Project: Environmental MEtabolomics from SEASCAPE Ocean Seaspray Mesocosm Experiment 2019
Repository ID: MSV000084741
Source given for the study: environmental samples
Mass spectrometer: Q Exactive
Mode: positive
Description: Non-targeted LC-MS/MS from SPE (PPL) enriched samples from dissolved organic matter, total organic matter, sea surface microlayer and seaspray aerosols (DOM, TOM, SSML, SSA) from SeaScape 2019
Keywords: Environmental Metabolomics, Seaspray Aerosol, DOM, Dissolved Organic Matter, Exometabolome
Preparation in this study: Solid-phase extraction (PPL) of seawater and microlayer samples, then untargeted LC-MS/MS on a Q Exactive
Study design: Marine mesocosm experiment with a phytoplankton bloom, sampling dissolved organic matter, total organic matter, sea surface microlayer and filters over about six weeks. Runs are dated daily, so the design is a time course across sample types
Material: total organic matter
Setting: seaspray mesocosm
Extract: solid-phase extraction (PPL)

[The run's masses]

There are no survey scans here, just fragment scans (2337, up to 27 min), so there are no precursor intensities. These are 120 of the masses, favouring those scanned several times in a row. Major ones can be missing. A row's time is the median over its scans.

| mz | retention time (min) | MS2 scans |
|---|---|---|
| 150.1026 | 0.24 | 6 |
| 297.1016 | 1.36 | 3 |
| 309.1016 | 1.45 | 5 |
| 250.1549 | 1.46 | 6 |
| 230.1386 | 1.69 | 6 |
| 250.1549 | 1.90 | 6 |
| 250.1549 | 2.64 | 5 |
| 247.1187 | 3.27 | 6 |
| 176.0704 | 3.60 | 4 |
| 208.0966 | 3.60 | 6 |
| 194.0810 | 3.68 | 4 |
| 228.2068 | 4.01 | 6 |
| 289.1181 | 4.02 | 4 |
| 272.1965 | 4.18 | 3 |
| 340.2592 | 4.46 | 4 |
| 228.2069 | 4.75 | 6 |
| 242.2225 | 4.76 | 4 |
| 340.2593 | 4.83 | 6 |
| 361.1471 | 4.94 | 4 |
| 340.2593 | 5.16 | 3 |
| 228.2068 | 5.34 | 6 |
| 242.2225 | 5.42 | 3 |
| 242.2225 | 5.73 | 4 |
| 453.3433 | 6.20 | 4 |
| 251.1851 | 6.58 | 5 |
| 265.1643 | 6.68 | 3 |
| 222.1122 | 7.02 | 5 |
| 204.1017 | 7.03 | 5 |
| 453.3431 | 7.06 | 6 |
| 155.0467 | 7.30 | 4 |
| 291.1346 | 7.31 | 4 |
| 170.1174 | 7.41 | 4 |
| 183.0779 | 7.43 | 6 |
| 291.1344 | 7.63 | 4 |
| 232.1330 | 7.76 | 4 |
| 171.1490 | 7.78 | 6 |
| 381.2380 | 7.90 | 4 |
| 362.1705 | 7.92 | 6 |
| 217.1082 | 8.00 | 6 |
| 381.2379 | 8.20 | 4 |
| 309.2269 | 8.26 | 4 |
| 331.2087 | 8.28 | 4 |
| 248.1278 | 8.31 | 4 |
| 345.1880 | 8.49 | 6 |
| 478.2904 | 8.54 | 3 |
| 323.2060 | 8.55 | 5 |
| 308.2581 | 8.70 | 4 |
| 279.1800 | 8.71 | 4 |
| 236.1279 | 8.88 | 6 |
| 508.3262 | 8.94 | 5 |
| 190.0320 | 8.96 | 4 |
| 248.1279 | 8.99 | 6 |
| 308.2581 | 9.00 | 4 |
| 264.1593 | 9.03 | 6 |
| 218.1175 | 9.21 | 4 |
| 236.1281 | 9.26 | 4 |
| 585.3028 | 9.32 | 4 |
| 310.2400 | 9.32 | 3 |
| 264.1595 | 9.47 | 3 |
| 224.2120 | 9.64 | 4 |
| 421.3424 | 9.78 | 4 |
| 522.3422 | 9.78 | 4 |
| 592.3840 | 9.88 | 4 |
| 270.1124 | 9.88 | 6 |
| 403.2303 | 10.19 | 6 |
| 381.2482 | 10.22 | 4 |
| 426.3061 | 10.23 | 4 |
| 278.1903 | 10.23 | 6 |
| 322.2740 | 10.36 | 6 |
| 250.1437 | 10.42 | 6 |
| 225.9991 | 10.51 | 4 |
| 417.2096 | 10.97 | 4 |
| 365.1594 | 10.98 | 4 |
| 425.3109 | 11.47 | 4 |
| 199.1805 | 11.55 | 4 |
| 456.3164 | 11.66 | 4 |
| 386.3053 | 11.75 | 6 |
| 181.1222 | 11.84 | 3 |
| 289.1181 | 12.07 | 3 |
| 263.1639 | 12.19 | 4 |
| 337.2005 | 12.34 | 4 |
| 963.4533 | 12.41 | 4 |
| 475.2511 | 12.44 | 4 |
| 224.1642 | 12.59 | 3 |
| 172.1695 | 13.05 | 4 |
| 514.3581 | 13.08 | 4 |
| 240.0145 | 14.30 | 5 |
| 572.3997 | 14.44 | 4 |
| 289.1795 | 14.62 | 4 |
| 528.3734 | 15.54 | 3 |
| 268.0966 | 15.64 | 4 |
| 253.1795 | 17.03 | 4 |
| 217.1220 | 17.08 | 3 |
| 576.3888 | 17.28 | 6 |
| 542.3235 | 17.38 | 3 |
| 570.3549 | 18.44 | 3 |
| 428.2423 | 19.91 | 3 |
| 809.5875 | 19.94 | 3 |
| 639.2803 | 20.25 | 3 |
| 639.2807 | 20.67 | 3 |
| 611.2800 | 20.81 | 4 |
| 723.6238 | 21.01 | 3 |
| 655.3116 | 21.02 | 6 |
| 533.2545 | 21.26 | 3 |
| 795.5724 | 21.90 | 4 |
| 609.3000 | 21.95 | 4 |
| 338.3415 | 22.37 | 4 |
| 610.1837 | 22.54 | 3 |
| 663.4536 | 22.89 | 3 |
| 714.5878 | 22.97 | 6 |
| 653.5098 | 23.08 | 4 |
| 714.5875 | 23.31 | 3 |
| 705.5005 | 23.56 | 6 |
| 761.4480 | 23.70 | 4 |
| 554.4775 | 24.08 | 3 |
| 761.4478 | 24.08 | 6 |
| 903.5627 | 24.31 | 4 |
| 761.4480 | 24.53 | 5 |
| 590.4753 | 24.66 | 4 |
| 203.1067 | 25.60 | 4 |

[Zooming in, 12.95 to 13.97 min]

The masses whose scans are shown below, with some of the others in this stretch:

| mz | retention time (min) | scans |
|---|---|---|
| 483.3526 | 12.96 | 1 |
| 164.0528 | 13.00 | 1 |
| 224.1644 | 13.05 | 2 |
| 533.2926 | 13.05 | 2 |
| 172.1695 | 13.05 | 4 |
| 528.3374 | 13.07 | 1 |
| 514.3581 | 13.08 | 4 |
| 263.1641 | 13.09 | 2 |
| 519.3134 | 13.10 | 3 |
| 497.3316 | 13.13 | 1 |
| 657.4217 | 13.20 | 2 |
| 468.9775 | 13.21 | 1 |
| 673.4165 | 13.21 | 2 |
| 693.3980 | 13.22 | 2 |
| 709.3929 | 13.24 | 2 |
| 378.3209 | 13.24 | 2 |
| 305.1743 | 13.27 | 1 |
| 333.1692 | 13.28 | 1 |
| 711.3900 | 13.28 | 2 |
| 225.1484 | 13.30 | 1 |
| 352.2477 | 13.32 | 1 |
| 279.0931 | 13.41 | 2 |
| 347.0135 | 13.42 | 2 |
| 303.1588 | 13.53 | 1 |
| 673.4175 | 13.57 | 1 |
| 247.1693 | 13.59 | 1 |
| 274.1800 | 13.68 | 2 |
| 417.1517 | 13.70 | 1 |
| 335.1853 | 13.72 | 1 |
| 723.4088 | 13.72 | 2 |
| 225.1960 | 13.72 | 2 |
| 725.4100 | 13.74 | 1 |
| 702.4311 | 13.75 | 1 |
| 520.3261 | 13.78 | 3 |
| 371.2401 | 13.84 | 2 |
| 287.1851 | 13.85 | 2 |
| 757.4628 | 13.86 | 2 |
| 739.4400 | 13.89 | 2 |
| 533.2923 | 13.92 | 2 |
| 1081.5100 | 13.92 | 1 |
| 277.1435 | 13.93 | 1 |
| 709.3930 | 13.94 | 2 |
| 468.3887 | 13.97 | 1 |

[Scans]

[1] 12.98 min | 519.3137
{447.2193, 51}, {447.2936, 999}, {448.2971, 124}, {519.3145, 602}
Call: Ion C24H48NaO10+, likely [M+Na]+ of C24H48O10; structure open. Class: Carboxylic acids and derivatives.
Peak assignments: 447.2193 C19H36NaO10+ loss of C5H12; 519.3145 C24H48NaO10+ (precursor)
Structure candidates for C24H48O10 [M+Na]+, most likely first: CC(O)COC(C)COC(C)COC(C)COC(C)COC(C)COC(C)COCCC(=O)O 22%; CC(O)COC(C)COC(C)COC(C)COC(C)COC(C)COC(C)COC(C)C(=O)O (in silico) 4%; CCCCCCCOCCOCCOCCOCCOCCOCCOCCOCCC(=O)O 3%; CC(CO)OCC(C)OCC(C)OCC(C)OCC(C)OCC(C)OCC(C)OCCC(=O)O (in silico) 3%; other 68%

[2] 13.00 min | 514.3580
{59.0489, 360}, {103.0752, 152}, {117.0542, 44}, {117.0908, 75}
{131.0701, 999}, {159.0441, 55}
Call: Appears at about the same time as scan 1, and the two masses fit one molecule, C24H48O10, as [M+Na]+ there and [M+NH4]+ here. So this ion is probably C24H52NO10+.
Peak assignments: 59.0489 C3H7O+; 103.0752 C5H11O2+; 117.0542 C5H9O3+; 117.0908 C6H13O2+; 131.0701 C6H11O3+; 159.0441 C10H7O2+
Structure candidates for C24H48O10 [M+NH4]+, most likely first: CC(O)COC(C)COC(C)COC(C)COC(C)COC(C)COC(C)COC(C)C(=O)O (in silico) 16%; CC(O)COC(C)COC(C)COC(C)C(=O)OC(C)COC(C)COC(C)COC(C)CO 8%; CC(O)COC(C)COC(C)COC(C)COC(C)COC(C)COC(C)COCCC(=O)O 4%; other 72%

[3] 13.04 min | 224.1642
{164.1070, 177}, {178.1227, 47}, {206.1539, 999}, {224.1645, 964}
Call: Ion C13H22NO2+, likely [M+H]+ of C13H21NO2; structure open.
Peak assignments: 164.1070 C10H14NO+ loss of C3H8O; 178.1227 C11H16NO+ loss of C2H6O; 206.1539 C13H20NO+ loss of H2O; 224.1645 C13H22NO2+ (precursor)

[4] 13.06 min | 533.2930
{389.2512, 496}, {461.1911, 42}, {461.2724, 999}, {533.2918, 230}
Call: Best ion formula, uncertain: C24H46NaO11+. A better scan would help confirm this.
Peak assignments: 389.2512 C18H38NaO7+; 461.2724 C21H42NaO9+ loss of C3H4O2; 533.2918 C24H46NaO11+ (precursor)

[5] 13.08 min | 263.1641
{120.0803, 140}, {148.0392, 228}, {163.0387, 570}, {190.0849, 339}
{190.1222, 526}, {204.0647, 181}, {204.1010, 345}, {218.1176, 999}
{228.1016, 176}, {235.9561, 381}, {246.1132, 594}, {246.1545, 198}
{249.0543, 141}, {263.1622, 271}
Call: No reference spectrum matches. Formula: undetermined.

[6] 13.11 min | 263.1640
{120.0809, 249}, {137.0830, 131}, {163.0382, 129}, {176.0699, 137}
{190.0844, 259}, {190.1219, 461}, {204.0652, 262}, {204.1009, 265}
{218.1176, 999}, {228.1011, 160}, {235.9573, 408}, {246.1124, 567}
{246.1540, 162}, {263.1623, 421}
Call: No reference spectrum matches. Formula: undetermined.

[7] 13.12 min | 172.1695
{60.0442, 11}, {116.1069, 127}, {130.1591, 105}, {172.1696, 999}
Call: [M+H]+ of C10H21NO, probably N,N-Dibutylacetamide, CCCCN(CCCC)C(C)=O.
Peak assignments: 60.0442 C2H6NO+; 116.1069 C6H14NO+ (*N(CCCC)C(C)=O); 130.1591 C8H20N+ loss of C2H2O; 172.1696 C10H22NO+ (precursor)
Structure candidates for C10H21NO [M+H]+, most likely first: N,N-Dibutylacetamide, CCCCN(CCCC)C(C)=O 71%; other 29%

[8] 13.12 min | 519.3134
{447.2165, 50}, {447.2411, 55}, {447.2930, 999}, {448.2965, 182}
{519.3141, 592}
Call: Ion C24H48NaO10+, likely [M+Na]+ of C24H48O10; structure open. Class: Carboxylic acids and derivatives.
Peak assignments: 447.2930 C21H44NaO8+ loss of C3H4O2; 519.3141 C24H48NaO10+ (precursor)
Structure candidates for C24H48O10 [M+Na]+, most likely first: CC(O)COC(C)COC(C)COC(C)COC(C)COC(C)COC(C)COCCC(=O)O 22%; CC(O)COC(C)COC(C)COC(C)COC(C)COC(C)COC(C)COC(C)C(=O)O (in silico) 4%; CCCCCCCOCCOCCOCCOCCOCCOCCOCCOCCC(=O)O 3%; CC(CO)OCC(C)OCC(C)OCC(C)OCC(C)OCC(C)OCC(C)OCCC(=O)O (in silico) 3%; other 68%

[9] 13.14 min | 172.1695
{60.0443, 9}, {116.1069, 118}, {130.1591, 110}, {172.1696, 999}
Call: [M+H]+ of C10H21NO, probably N,N-Dibutylacetamide, CCCCN(CCCC)C(C)=O.
Peak assignments: 60.0443 C2H6NO+; 116.1069 C6H14NO+ (*N(CCCC)C(C)=O); 130.1591 C8H20N+ loss of C2H2O; 172.1696 C10H22NO+ (precursor)
Structure candidates for C10H21NO [M+H]+, most likely first: N,N-Dibutylacetamide, CCCCN(CCCC)C(C)=O 71%; other 29%

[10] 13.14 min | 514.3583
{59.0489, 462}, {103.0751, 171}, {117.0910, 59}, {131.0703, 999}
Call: Elutes with scan 1, and together they fit one molecule, C24H48O10, as [M+Na]+ there and [M+NH4]+ here. The ion is then C24H52NO10+.
Peak assignments: 59.0489 C3H7O+; 103.0751 C5H11O2+; 117.0910 C6H13O2+; 131.0703 C6H11O3+
Structure candidates for C24H48O10 [M+NH4]+, most likely first: CC(O)COC(C)COC(C)COC(C)COC(C)COC(C)COC(C)COC(C)C(=O)O (in silico) 16%; CC(O)COC(C)COC(C)COC(C)C(=O)OC(C)COC(C)COC(C)COC(C)CO 8%; CC(O)COC(C)COC(C)COC(C)COC(C)COC(C)COC(C)COCCC(=O)O 4%; other 72%

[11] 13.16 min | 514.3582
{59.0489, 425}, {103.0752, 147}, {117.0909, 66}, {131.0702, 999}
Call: Appears at about the same time as scan 1, and together they fit one molecule, C24H48O10, as [M+Na]+ there and [M+NH4]+ here. The ion is then C24H52NO10+.
Peak assignments: 59.0489 C3H7O+; 103.0752 C5H11O2+; 117.0909 C6H13O2+; 131.0702 C6H11O3+
Structure candidates for C24H48O10 [M+NH4]+, most likely first: CC(O)COC(C)COC(C)COC(C)COC(C)COC(C)COC(C)COC(C)C(=O)O (in silico) 16%; CC(O)COC(C)COC(C)COC(C)C(=O)OC(C)COC(C)COC(C)COC(C)CO 8%; CC(O)COC(C)COC(C)COC(C)COC(C)COC(C)COC(C)COCCC(=O)O 4%; other 72%

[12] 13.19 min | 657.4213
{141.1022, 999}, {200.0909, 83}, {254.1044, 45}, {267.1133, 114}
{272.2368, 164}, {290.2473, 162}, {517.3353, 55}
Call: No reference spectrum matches. Candidate ion formulas, none certain: C32H63N2NaO8P+ 0.10. Fragments with one fitting formula: 141.1022 C7H13N2O+.

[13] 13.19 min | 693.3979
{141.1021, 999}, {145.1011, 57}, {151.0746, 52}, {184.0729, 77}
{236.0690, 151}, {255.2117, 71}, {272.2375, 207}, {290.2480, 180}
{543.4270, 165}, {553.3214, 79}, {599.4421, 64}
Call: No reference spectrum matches. Formula: undetermined. Fragments with one fitting formula: 145.1011 C11H13+, 141.1021 C7H13N2O+.

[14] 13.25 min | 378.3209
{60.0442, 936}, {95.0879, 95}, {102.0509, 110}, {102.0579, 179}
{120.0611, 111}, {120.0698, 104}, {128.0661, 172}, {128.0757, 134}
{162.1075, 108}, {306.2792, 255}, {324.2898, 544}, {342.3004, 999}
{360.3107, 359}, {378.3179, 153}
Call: Ion C20H44NO5+, likely [M+H]+ of C20H43NO5; structure open.
Peak assignments: 60.0442 C2H6NO+; 306.2792 C20H36NO+; 324.2898 C20H38NO2+ loss of 3 H2O; 342.3004 C20H40NO3+ loss of 2 H2O; 360.3107 C20H42NO4+ loss of H2O; 378.3179 C20H44NO5+ (precursor)

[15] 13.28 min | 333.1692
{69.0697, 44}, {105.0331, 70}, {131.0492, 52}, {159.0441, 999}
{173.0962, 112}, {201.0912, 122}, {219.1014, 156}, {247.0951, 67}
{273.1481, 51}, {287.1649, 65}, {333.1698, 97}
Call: The ion is C19H25O5+.
Peak assignments: 69.0697 C5H9+; 105.0331 C7H5O+; 131.0492 C9H7O+; 159.0441 C10H7O2+; 173.0962 C12H13O+; 201.0912 C13H13O2+; 219.1014 C13H15O3+; 273.1481 C17H21O3+ loss of C2H4O2; 287.1649 C18H23O3+ loss of CH2O2; 333.1698 C19H25O5+ (precursor)

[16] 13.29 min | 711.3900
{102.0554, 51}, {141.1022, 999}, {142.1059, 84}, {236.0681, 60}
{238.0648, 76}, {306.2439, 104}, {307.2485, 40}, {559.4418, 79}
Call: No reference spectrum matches. Formula: undetermined. Fragments with one fitting formula: 141.1022 C7H13N2O+, 102.0554 C4H8NO2+.

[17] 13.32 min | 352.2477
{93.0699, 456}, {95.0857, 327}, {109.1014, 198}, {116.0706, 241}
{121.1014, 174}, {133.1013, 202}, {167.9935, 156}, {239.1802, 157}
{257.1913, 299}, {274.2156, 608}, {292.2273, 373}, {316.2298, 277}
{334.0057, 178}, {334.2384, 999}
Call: The ion is C20H34NO4+.
Peak assignments: 93.0699 C7H9+; 95.0857 C7H11+; 109.1014 C8H13+; 116.0706 C5H10NO2+; 121.1014 C9H13+; 133.1013 C10H13+; 239.1802 C18H23+; 274.2156 C18H28NO+ loss of C2H6O3; 292.2273 C18H30NO2+ loss of C2H4O2; 334.2384 C20H32NO3+ loss of H2O

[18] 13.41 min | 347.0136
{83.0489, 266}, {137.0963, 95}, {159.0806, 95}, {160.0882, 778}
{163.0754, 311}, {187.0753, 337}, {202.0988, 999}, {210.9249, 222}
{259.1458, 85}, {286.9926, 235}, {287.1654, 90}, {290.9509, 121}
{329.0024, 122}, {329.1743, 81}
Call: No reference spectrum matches. Formula: undetermined. Mass differences fit H2O to 329.0024, C4H8 to 290.9509, C2H4O2 to 286.9926. Fragments with one fitting formula: 137.0963 C9H13O+, 83.0489 C5H7O+.

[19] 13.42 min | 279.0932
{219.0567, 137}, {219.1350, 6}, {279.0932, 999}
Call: Best ion formula, uncertain: C18H16OP+. A better scan would help confirm this.

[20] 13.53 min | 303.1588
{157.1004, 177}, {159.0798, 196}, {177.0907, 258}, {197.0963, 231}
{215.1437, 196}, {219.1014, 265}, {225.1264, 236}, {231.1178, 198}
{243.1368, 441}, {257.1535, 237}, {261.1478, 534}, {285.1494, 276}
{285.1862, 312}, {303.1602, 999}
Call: The ion is C18H23O4+.
Peak assignments: 157.1004 C12H13+; 159.0798 C11H11O+; 177.0907 C11H13O2+; 197.0963 C14H13O+; 215.1437 C15H19O+ loss of C3H4O3; 219.1014 C13H15O3+ loss of C5H8O; 225.1264 C16H17O+ loss of C2H6O3; 243.1368 C16H19O2+ loss of C2H4O2; 257.1535 C17H21O2+ loss of CH2O2; 261.1478 C16H21O3+ loss of C2H2O; 285.1494 C18H21O3+ loss of H2O; 303.1602 C18H23O4+ (precursor)

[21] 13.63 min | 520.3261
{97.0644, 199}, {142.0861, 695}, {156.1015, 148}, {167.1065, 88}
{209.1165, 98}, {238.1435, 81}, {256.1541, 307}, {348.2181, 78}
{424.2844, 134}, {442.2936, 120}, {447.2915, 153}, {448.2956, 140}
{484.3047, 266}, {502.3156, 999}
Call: The ion is C29H46NO7+.
Peak assignments: 97.0644 C6H9O+; 142.0861 C7H12NO2+; 156.1015 C8H14NO2+; 167.1065 C10H15O2+; 209.1165 C12H17O3+; 238.1435 C13H20NO3+; 256.1541 C13H22NO4+; 424.2844 C27H38NO3+; 442.2936 C27H40NO4+ loss of C2H6O3; 484.3047 C29H42NO5+ loss of 2 H2O; 502.3156 C29H44NO6+ loss of H2O

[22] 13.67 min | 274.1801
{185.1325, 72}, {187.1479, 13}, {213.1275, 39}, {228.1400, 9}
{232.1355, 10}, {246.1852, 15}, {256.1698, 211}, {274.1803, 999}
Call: The ion is C17H24NO2+.
Peak assignments: 185.1325 C14H17+ loss of C3H7NO2; 187.1479 C14H19+ loss of C3H5NO2; 213.1275 C15H17O+ loss of C2H7NO; 246.1852 C16H24NO+ loss of CO; 256.1698 C17H22NO+ loss of H2O; 274.1803 C17H24NO2+ (precursor)
Structure candidates for C17H23NO2 [M+H]+, most likely first: C=C1CCCC2(C)C=C3C(=C(C)C(=O)N3CCO)CC12 25%; other 75%

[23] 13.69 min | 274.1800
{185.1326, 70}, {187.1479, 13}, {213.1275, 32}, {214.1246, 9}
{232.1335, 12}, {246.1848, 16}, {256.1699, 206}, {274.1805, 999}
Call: The ion is C17H24NO2+.
Peak assignments: 185.1326 C14H17+ loss of C3H7NO2; 187.1479 C14H19+ loss of C3H5NO2; 213.1275 C15H17O+ loss of C2H7NO; 232.1335 C14H18NO2+ loss of C3H6; 246.1848 C16H24NO+ loss of CO; 256.1699 C17H22NO+ loss of H2O; 274.1805 C17H24NO2+ (precursor)
Structure candidates for C17H23NO2 [M+H]+, most likely first: C=C1CCCC2(C)C=C3C(=C(C)C(=O)N3CCO)CC12 25%; other 75%

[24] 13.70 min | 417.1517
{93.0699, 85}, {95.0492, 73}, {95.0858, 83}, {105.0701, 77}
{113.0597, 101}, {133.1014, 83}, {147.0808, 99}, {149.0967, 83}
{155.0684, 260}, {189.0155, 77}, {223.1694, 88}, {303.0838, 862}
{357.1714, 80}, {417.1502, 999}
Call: Ion C20H26NaO8+, likely [M+Na]+ of C20H26O8; structure open.
Peak assignments: 93.0699 C7H9+; 95.0492 C6H7O+; 95.0858 C7H11+; 105.0701 C8H9+; 113.0597 C6H9O2+; 133.1014 C10H13+; 147.0808 C10H11O+; 149.0967 C10H13O+; 155.0684 C6H12NaO3+; 189.0155 C8H6NaO4+; 223.1694 C14H23O2+; 303.0838 C14H16NaO6+; 417.1502 C20H26NaO8+ (precursor)

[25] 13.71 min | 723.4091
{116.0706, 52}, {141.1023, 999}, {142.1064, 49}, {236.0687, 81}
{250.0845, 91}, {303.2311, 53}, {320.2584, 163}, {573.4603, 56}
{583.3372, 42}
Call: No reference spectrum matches. Formula: undetermined. Fragments with one fitting formula: 141.1023 C7H13N2O+, 116.0706 C5H10NO2+.

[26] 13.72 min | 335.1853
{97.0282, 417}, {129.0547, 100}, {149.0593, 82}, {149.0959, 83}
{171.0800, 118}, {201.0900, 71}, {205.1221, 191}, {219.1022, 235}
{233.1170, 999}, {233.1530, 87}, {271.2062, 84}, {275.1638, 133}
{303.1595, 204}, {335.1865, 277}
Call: Ion C19H27O5+, likely [M+H]+ of C19H26O5; structure open.
Peak assignments: 97.0282 C5H5O2+; 129.0547 C6H9O3+; 149.0593 C9H9O2+; 149.0959 C10H13O+; 171.0800 C12H11O+; 201.0900 C13H13O2+; 205.1221 C13H17O2+; 219.1022 C13H15O3+; 233.1170 C14H17O3+; 233.1530 C15H21O2+; 275.1638 C17H23O3+ loss of C2H4O2; 303.1595 C18H23O4+ loss of CH4O; 335.1865 C19H27O5+ (precursor)

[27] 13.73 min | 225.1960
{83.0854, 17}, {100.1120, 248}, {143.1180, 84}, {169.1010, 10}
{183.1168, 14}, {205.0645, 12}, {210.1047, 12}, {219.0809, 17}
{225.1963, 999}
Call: [M+H]+ of C13H24N2O, probably Dicyclohexylurea, O=C(NC1CCCCC1)NC1CCCCC1. Class: Organic carbonic acids and derivatives.
Peak assignments: 83.0854 C6H11+ (*C1CCCCC1); 100.1120 C6H14N+ (*NC1CCCCC1); 143.1180 C7H15N2O+ (*NC(=O)NC1CCCCC1); 225.1963 C13H25N2O+ (precursor)
Structure candidates for C13H24N2O [M+H]+, most likely first: Dicyclohexylurea, O=C(NC1CCCCC1)NC1CCCCC1 85%; other 15%

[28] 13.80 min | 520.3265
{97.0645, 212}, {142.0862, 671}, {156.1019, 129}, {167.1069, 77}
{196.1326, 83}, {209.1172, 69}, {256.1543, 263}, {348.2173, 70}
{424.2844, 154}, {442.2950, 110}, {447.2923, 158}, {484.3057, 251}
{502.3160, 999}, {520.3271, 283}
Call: The ion is C29H46NO7+.
Peak assignments: 97.0645 C6H9O+; 142.0862 C7H12NO2+; 156.1019 C8H14NO2+; 167.1069 C10H15O2+; 196.1326 C11H18NO2+; 209.1172 C12H17O3+; 256.1543 C13H22NO4+; 348.2173 C20H30NO4+; 424.2844 C27H38NO3+; 442.2950 C27H40NO4+ loss of C2H6O3; 484.3057 C29H42NO5+ loss of 2 H2O; 502.3160 C29H44NO6+ loss of H2O; 520.3271 C29H46NO7+ (precursor)

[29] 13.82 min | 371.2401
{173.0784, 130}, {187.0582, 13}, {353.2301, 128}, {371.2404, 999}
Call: Ion C18H36NaO6+, likely [M+Na]+ of C18H36O6; structure open.
Peak assignments: 173.0784 C6H14NaO4+; 187.0582 C6H12NaO5+; 353.2301 C18H34NaO5+ loss of H2O; 371.2404 C18H36NaO6+ (precursor)

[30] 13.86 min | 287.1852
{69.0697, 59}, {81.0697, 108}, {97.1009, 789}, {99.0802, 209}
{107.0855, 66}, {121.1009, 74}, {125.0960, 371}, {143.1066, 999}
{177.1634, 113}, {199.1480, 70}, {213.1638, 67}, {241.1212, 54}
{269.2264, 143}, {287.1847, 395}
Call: The ion is C15H27O5+.
Peak assignments: 69.0697 C5H9+; 81.0697 C6H9+; 97.1009 C7H13+; 99.0802 C6H11O+; 107.0855 C8H11+; 121.1009 C9H13+; 125.0960 C8H13O+; 143.1066 C8H15O2+; 177.1634 C13H21+; 287.1847 C15H27O5+ (precursor)

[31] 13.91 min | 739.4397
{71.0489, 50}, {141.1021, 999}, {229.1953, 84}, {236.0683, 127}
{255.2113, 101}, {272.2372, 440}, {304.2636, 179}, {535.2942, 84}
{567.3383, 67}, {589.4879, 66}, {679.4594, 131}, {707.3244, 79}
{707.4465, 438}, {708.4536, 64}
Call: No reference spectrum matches. Formula: undetermined. Fragments with one fitting formula: 141.1021 C7H13N2O+, 71.0489 C4H7O+.

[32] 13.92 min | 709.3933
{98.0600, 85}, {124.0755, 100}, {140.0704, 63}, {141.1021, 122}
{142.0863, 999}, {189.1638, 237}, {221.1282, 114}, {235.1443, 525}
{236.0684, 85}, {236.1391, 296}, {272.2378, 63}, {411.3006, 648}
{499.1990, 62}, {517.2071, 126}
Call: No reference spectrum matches. Formula: undetermined. Fragments with one fitting formula: 142.0863 C7H12NO2+, 141.1021 C7H13N2O+, 140.0704 C7H10NO2+, 124.0755 C7H10NO+, 98.0600 C5H8NO+.

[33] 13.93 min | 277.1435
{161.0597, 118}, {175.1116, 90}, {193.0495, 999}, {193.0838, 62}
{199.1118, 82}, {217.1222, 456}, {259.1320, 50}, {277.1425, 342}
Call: The ion is C16H21O4+.
Peak assignments: 161.0597 C10H9O2+; 175.1116 C12H15O+; 193.0495 C10H9O4+ loss of C6H12; 199.1118 C14H15O+ loss of C2H6O3; 217.1222 C14H17O2+ loss of C2H4O2; 259.1320 C16H19O3+ loss of H2O; 277.1425 C16H21O4+ (precursor)

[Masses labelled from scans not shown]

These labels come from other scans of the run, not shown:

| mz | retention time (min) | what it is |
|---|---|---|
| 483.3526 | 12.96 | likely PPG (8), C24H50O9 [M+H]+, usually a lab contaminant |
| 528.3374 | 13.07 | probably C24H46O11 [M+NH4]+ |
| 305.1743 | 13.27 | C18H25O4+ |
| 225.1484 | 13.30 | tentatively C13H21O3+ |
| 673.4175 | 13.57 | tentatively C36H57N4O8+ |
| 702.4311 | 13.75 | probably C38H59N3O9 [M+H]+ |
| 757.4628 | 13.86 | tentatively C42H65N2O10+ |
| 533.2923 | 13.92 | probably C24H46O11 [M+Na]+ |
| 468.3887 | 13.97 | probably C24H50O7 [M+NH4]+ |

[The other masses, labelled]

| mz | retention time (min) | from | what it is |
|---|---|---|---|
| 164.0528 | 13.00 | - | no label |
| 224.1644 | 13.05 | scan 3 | probably C13H21NO2 [M+H]+ |
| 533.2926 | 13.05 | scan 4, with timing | probably [M+Na]+ of the molecule that gives 528.3374 (C24H46O11) |
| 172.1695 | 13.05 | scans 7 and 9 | likely N,N-Dibutylacetamide, C10H21NO [M+H]+, usually a lab contaminant |
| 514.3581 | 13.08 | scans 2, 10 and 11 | probably C24H48O10 [M+NH4]+ |
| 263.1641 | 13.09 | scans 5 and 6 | no label |
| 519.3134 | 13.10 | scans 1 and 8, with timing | probably [M+Na]+ of the molecule that gives 514.3581 (C24H48O10) |
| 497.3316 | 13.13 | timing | probably [M+H]+ of the molecule that gives 514.3581 (C24H48O10) |
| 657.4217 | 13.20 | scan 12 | no label |
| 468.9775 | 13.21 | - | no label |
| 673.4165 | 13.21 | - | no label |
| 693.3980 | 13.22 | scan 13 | no label |
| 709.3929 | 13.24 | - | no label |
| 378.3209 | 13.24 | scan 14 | probably C20H43NO5 [M+H]+ |
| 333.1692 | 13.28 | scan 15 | C19H25O5+ |
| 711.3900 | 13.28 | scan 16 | no label |
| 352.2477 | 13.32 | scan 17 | C20H34NO4+ |
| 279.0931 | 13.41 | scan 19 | tentatively C18H16OP+ |
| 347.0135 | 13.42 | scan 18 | no label |
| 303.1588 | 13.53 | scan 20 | C18H23O4+ |
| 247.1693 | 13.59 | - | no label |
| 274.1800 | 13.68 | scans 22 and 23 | C17H24NO2+ |
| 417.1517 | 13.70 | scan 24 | probably C20H26O8 [M+Na]+ |
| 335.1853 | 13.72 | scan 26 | probably C19H26O5 [M+H]+ |
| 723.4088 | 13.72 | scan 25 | no label |
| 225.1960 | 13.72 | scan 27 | likely Dicyclohexylurea, C13H24N2O [M+H]+, usually a lab contaminant |
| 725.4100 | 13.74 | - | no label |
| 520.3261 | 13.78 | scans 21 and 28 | C29H46NO7+ |
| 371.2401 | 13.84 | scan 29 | probably C18H36O6 [M+Na]+ |
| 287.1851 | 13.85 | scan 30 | C15H27O5+ |
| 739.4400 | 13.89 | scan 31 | no label |
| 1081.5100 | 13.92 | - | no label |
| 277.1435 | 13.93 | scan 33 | C16H21O4+ |
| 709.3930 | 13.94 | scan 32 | no label |

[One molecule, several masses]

- At 13.07 min, 2 masses probably come from one molecule, C24H46O11: 528.3374 [M+NH4]+ and 533.2926 [M+Na]+.
- At 13.08 min, 3 masses probably come from one molecule, C24H48O10: 514.3581 [M+NH4]+, 497.3316 [M+H]+ and 519.3134 [M+Na]+.